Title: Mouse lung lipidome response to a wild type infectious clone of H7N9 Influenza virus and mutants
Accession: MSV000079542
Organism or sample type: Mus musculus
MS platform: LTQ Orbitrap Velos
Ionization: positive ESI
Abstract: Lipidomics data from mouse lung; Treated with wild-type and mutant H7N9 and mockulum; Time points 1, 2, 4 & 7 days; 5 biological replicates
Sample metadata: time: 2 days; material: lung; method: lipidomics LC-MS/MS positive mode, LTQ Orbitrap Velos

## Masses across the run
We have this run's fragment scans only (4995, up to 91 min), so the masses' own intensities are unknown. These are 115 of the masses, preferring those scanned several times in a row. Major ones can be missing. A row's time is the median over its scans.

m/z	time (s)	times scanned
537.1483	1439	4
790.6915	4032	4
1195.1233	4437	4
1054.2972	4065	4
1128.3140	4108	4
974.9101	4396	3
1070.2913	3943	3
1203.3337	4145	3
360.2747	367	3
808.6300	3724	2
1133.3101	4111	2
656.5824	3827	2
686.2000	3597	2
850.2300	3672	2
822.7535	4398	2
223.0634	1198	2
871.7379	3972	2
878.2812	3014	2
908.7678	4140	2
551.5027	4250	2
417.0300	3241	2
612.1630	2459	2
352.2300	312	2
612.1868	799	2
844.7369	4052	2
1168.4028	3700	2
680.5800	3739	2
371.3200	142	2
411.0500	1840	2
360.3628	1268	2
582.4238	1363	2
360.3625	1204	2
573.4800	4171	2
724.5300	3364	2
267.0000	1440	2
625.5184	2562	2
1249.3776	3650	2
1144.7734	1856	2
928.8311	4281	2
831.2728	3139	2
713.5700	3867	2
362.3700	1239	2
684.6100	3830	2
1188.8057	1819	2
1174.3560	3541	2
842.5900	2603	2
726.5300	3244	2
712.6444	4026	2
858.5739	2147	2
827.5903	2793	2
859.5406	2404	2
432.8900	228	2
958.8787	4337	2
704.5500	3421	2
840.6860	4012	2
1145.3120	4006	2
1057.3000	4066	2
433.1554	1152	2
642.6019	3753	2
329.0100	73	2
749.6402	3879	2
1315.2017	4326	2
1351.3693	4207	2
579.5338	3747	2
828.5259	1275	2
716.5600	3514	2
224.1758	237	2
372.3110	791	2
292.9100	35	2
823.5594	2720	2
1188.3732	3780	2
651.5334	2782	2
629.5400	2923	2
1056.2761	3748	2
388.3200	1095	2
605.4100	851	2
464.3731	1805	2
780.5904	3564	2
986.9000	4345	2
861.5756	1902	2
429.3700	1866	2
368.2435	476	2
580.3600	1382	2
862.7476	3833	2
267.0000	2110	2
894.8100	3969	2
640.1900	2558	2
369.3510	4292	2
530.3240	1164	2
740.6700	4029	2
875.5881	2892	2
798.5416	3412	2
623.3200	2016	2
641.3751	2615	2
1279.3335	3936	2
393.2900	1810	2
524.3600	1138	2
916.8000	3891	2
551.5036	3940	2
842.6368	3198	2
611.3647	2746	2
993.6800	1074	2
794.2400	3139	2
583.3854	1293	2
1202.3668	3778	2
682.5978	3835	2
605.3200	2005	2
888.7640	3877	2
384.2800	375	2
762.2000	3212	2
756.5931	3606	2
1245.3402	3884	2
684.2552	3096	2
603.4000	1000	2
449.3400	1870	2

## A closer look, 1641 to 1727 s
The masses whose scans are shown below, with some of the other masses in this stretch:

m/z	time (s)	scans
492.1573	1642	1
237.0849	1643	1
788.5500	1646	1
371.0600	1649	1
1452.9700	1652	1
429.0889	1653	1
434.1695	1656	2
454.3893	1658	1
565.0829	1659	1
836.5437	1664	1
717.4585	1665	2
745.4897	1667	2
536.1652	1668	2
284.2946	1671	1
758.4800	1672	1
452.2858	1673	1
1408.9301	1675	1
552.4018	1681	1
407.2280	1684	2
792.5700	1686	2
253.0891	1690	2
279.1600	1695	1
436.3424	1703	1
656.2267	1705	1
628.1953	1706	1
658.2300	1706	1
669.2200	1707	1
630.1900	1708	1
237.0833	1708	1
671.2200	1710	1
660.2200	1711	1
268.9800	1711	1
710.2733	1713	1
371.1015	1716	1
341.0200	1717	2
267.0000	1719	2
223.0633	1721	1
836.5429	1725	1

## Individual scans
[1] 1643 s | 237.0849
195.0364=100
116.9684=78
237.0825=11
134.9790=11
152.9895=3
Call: Likely calcium adduct ion: CaC8H21O3S+. Confidence 0.93.

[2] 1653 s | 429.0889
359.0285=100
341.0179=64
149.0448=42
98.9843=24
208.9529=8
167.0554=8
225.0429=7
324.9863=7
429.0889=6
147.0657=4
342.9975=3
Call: Reads as siloxane background ion. Confidence 0.95.

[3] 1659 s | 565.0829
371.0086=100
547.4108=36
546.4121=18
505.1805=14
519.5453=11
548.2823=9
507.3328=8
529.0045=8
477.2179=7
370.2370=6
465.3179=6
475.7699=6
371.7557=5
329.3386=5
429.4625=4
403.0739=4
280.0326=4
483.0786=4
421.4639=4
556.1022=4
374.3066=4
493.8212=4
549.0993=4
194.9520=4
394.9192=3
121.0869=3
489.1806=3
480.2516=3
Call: [M+H]+ of C16H26N2O16P2; a weak lead is dTDP-D-glucose, Cc1cn(C2CC(O)C(COP(=O)(O)OP(=O)(O)OC3OC(CO)C(O)C(O)C3O)O2)c(=O)[nH]c1=O or something close to it. Confidence 0.58.

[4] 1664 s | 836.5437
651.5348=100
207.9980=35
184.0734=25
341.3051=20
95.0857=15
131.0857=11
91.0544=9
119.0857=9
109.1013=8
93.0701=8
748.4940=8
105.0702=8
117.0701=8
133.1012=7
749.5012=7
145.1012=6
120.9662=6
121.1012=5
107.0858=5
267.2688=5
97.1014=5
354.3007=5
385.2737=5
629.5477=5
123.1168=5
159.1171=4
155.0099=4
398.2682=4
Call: Level 3: PS 40:6 | C46H78NO10P | [M+H]+.
Annotated peaks: m/z 748.4940 C42H71NO8P+ (C4H8O2 lost) | m/z 354.3007 C21H40NO3+ | m/z 341.3051 C21H41O3+ | m/z 267.2688 C18H35O+ | m/z 159.1171 C12H15+ | m/z 145.1012 C11H13+ | m/z 133.1012 C10H13+ | m/z 131.0857 C10H11+ | m/z 123.1168 C9H15+ | m/z 121.1012 C9H13+ | m/z 119.0857 C9H11+ | m/z 117.0701 C9H9+ | m/z 109.1013 C8H13+ | m/z 107.0858 C8H11+ | m/z 105.0702 C8H9+ | m/z 97.1014 C7H13+ | m/z 95.0857 C7H11+ | m/z 93.0701 C7H9+ | m/z 91.0544 C7H7+

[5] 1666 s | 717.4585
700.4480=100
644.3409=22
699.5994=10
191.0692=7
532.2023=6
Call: Tentative composition C42H61N4O6+. A better scan would help confirm this. Some main peaks are unassigned, so the spectrum may be mixed.

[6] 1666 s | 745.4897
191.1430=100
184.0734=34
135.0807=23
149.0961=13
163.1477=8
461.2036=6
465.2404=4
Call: Fragments with one fitting formula: 163.1477 C12H19+, 135.0807 C9H11O+. Formula: undetermined. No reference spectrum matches.

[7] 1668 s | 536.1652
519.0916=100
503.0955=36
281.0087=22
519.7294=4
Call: Reads as siloxane background ion. A better scan would help confirm this. Confidence 0.93.

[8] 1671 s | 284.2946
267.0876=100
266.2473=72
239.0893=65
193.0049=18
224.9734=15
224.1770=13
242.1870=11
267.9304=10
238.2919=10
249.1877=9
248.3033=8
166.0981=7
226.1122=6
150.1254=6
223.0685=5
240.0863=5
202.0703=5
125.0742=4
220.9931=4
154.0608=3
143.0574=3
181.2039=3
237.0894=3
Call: Tentative composition C18H38NO+. Some main peaks are unassigned, so the spectrum may be mixed.

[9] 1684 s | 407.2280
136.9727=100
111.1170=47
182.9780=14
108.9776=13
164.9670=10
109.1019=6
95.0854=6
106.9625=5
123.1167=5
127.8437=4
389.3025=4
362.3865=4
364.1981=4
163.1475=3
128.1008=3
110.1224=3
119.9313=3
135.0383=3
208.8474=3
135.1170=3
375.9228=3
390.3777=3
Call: C20H39O4S2+; most likely C20H38O4S2 as [M+H]+. No structure assigned. Confidence 0.94.
Chance of each structure for C20H38O4S2 [M+H]+: CCCCC(CC)COC(=O)CSSCC(=O)OCC(CC)CCCC: 13% | CC(C)CCCCCOC(=O)CSSCC(=O)OCCCCCC(C)C: 12% | octyl 2-[(2-octoxy-2-oxoethyl)disulfanyl]acetate, CCCCCCCCOC(=O)CSSCC(=O)OCCCCCCCC: 6% | something else: 69%
Annotated peaks: m/z 182.9780 C4H7O4S2+ | m/z 164.9670 C4H5O3S2+ | m/z 136.9727 C3H5O2S2+ | m/z 123.1167 C9H15+ | m/z 111.1170 C8H15+ | m/z 109.1019 C8H13+ | m/z 108.9776 C2H5OS2+ | m/z 106.9625 C2H3OS2+ | m/z 95.0854 C7H11+

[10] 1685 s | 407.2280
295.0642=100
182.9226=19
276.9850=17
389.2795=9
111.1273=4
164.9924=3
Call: Ion formula C20H39O4S2+; adduct and structure open. A better scan would help confirm this. Some main peaks are unassigned, so the spectrum may be mixed.

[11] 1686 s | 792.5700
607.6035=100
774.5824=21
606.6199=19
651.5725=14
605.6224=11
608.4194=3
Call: Tentative composition C42H83NO10P+. A better scan would help confirm this. Confidence 0.59.
Annotated peaks: m/z 607.6035 C40H79O3+ | m/z 606.6199 C40H80NO2+ | m/z 605.6224 C41H81O2+

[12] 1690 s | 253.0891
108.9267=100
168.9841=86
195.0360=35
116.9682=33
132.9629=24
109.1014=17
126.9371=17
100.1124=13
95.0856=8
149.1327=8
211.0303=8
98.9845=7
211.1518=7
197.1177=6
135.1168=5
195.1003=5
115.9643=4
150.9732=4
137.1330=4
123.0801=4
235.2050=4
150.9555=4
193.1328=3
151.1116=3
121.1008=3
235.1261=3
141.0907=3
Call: Fragments with one fitting formula: 149.1327 C11H17+, 135.1168 C10H15+, 109.1014 C8H13+, 95.0856 C7H11+. Formula: undetermined. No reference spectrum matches.

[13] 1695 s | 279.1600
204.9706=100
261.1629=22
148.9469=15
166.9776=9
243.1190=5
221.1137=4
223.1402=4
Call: Tentative composition C16H23O4+. A better scan would help confirm this. Some main peaks are unassigned, so the spectrum may be mixed.

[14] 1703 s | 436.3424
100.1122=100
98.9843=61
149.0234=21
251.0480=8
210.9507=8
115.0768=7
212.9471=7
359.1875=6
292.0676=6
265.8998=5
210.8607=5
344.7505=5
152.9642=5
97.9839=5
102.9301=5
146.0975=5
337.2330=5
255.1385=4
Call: Tentative composition C26H46NO4+. A better scan would help confirm this. Confidence 0.85.
Annotated peaks: m/z 149.0234 C8H5O3+

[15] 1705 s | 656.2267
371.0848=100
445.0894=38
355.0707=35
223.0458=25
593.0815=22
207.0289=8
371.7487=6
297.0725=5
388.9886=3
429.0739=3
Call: Reads as siloxane background ion. A better scan would help confirm this. Confidence 0.93.

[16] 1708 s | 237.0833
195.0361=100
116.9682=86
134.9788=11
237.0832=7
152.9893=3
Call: Reads as inorganic or metal-containing ion. Confidence 0.93.

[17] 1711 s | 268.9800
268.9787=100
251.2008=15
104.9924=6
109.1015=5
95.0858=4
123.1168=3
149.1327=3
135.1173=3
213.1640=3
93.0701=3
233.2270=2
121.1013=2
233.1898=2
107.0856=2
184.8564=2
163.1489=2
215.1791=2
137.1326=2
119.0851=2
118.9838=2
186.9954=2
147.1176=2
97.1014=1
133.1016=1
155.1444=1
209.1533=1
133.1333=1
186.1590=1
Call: Formula: undetermined. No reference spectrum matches.

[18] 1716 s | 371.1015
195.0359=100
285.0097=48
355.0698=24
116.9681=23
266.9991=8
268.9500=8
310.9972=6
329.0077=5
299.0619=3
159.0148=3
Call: Reads as siloxane background ion. Confidence 0.95.

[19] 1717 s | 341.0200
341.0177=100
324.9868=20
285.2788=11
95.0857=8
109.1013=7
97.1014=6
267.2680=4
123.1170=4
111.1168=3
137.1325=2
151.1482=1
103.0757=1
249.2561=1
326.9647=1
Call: Fragments with one fitting formula: 137.1325 C10H17+, 123.1170 C9H15+, 111.1168 C8H15+, 109.1013 C8H13+, 103.0757 C5H11O2+, 97.1014 C7H13+, 95.0857 C7H11+. Formula: undetermined. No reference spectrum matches.

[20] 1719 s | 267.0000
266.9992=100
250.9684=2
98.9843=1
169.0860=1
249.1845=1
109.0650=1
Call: Reads as inorganic or metal-containing ion. A better scan would help confirm this. Confidence 0.77.

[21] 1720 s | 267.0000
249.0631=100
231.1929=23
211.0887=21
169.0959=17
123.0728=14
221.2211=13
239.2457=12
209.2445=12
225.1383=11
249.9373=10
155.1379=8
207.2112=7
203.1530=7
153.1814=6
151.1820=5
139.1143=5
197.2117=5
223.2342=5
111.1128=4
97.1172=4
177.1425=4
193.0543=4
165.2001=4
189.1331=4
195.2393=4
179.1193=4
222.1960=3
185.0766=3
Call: Reads as inorganic or metal-containing ion. A better scan would help confirm this. Confidence 0.78.

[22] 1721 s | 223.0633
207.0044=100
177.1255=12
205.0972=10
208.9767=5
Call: Reads as siloxane background ion. A better scan would help confirm this. Confidence 0.93.

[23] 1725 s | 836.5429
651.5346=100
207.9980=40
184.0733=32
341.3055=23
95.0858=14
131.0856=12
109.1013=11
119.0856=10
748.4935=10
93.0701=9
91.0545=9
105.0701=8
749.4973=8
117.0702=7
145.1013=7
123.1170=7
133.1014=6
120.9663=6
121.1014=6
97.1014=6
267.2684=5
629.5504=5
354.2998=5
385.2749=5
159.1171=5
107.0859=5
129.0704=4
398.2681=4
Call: phosphatidylserine; PS 40:6; C46H78NO10P; [M+H]+.
Annotated peaks: m/z 748.4935 C42H71NO8P+ (C4H8O2 lost) | m/z 629.5504 C41H73O4+ | m/z 385.2749 C25H37O3+ | m/z 354.2998 C21H40NO3+ | m/z 341.3055 C21H41O3+ | m/z 267.2684 C18H35O+ | m/z 159.1171 C12H15+ | m/z 145.1013 C11H13+ | m/z 133.1014 C10H13+ | m/z 131.0856 C10H11+ | m/z 123.1170 C9H15+ | m/z 121.1014 C9H13+ | m/z 119.0856 C9H11+ | m/z 117.0702 C9H9+ | m/z 109.1013 C8H13+ | m/z 107.0859 C8H11+ | m/z 105.0701 C8H9+ | m/z 97.1014 C7H13+ | m/z 95.0858 C7H11+ | m/z 93.0701 C7H9+ | m/z 91.0545 C7H7+

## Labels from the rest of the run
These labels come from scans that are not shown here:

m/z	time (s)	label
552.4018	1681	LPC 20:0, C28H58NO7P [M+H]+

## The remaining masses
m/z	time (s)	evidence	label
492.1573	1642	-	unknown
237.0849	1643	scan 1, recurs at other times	probably a calcium adduct ion (perhaps background, or a peak's tail)
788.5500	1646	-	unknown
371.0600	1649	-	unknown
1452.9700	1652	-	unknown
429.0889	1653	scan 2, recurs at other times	probably a siloxane background ion (perhaps background, or a peak's tail)
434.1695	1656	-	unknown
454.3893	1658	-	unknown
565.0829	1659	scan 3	tentatively dTDP-D-glucose or an isomer, C16H26N2O16P2 [M+H]+
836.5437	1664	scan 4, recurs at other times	PS 40:6, C46H78NO10P [M+H]+ (perhaps background, or a peak's tail)
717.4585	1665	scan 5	tentatively C42H61N4O6+ (the spectrum may be mixed)
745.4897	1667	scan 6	unknown
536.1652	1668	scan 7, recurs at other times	probably a siloxane background ion (perhaps background, or a peak's tail)
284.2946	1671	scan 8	tentatively C18H38NO+ (the spectrum may be mixed)
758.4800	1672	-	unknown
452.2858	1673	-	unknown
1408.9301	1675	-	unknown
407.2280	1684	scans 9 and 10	probably C20H38O4S2 [M+H]+
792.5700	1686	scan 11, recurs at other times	tentatively C42H83NO10P+ (perhaps background, or a peak's tail)
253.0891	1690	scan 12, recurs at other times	unknown (perhaps background, or a peak's tail)
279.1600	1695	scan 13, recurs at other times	tentatively C16H23O4+ (the spectrum may be mixed) (perhaps background, or a peak's tail)
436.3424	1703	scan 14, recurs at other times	tentatively C26H46NO4+ (perhaps background, or a peak's tail)
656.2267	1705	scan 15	probably a siloxane background ion
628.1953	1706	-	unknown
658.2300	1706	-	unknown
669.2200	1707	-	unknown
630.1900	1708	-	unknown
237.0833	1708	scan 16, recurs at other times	probably an inorganic or metal-containing ion (perhaps background, or a peak's tail)
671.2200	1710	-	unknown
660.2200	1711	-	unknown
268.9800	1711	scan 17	unknown
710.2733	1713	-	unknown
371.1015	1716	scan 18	probably a siloxane background ion
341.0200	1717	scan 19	unknown
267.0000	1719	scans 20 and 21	probably an inorganic or metal-containing ion
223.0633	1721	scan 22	probably a siloxane background ion
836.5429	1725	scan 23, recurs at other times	PS 40:6, C46H78NO10P [M+H]+ (perhaps background, or a peak's tail)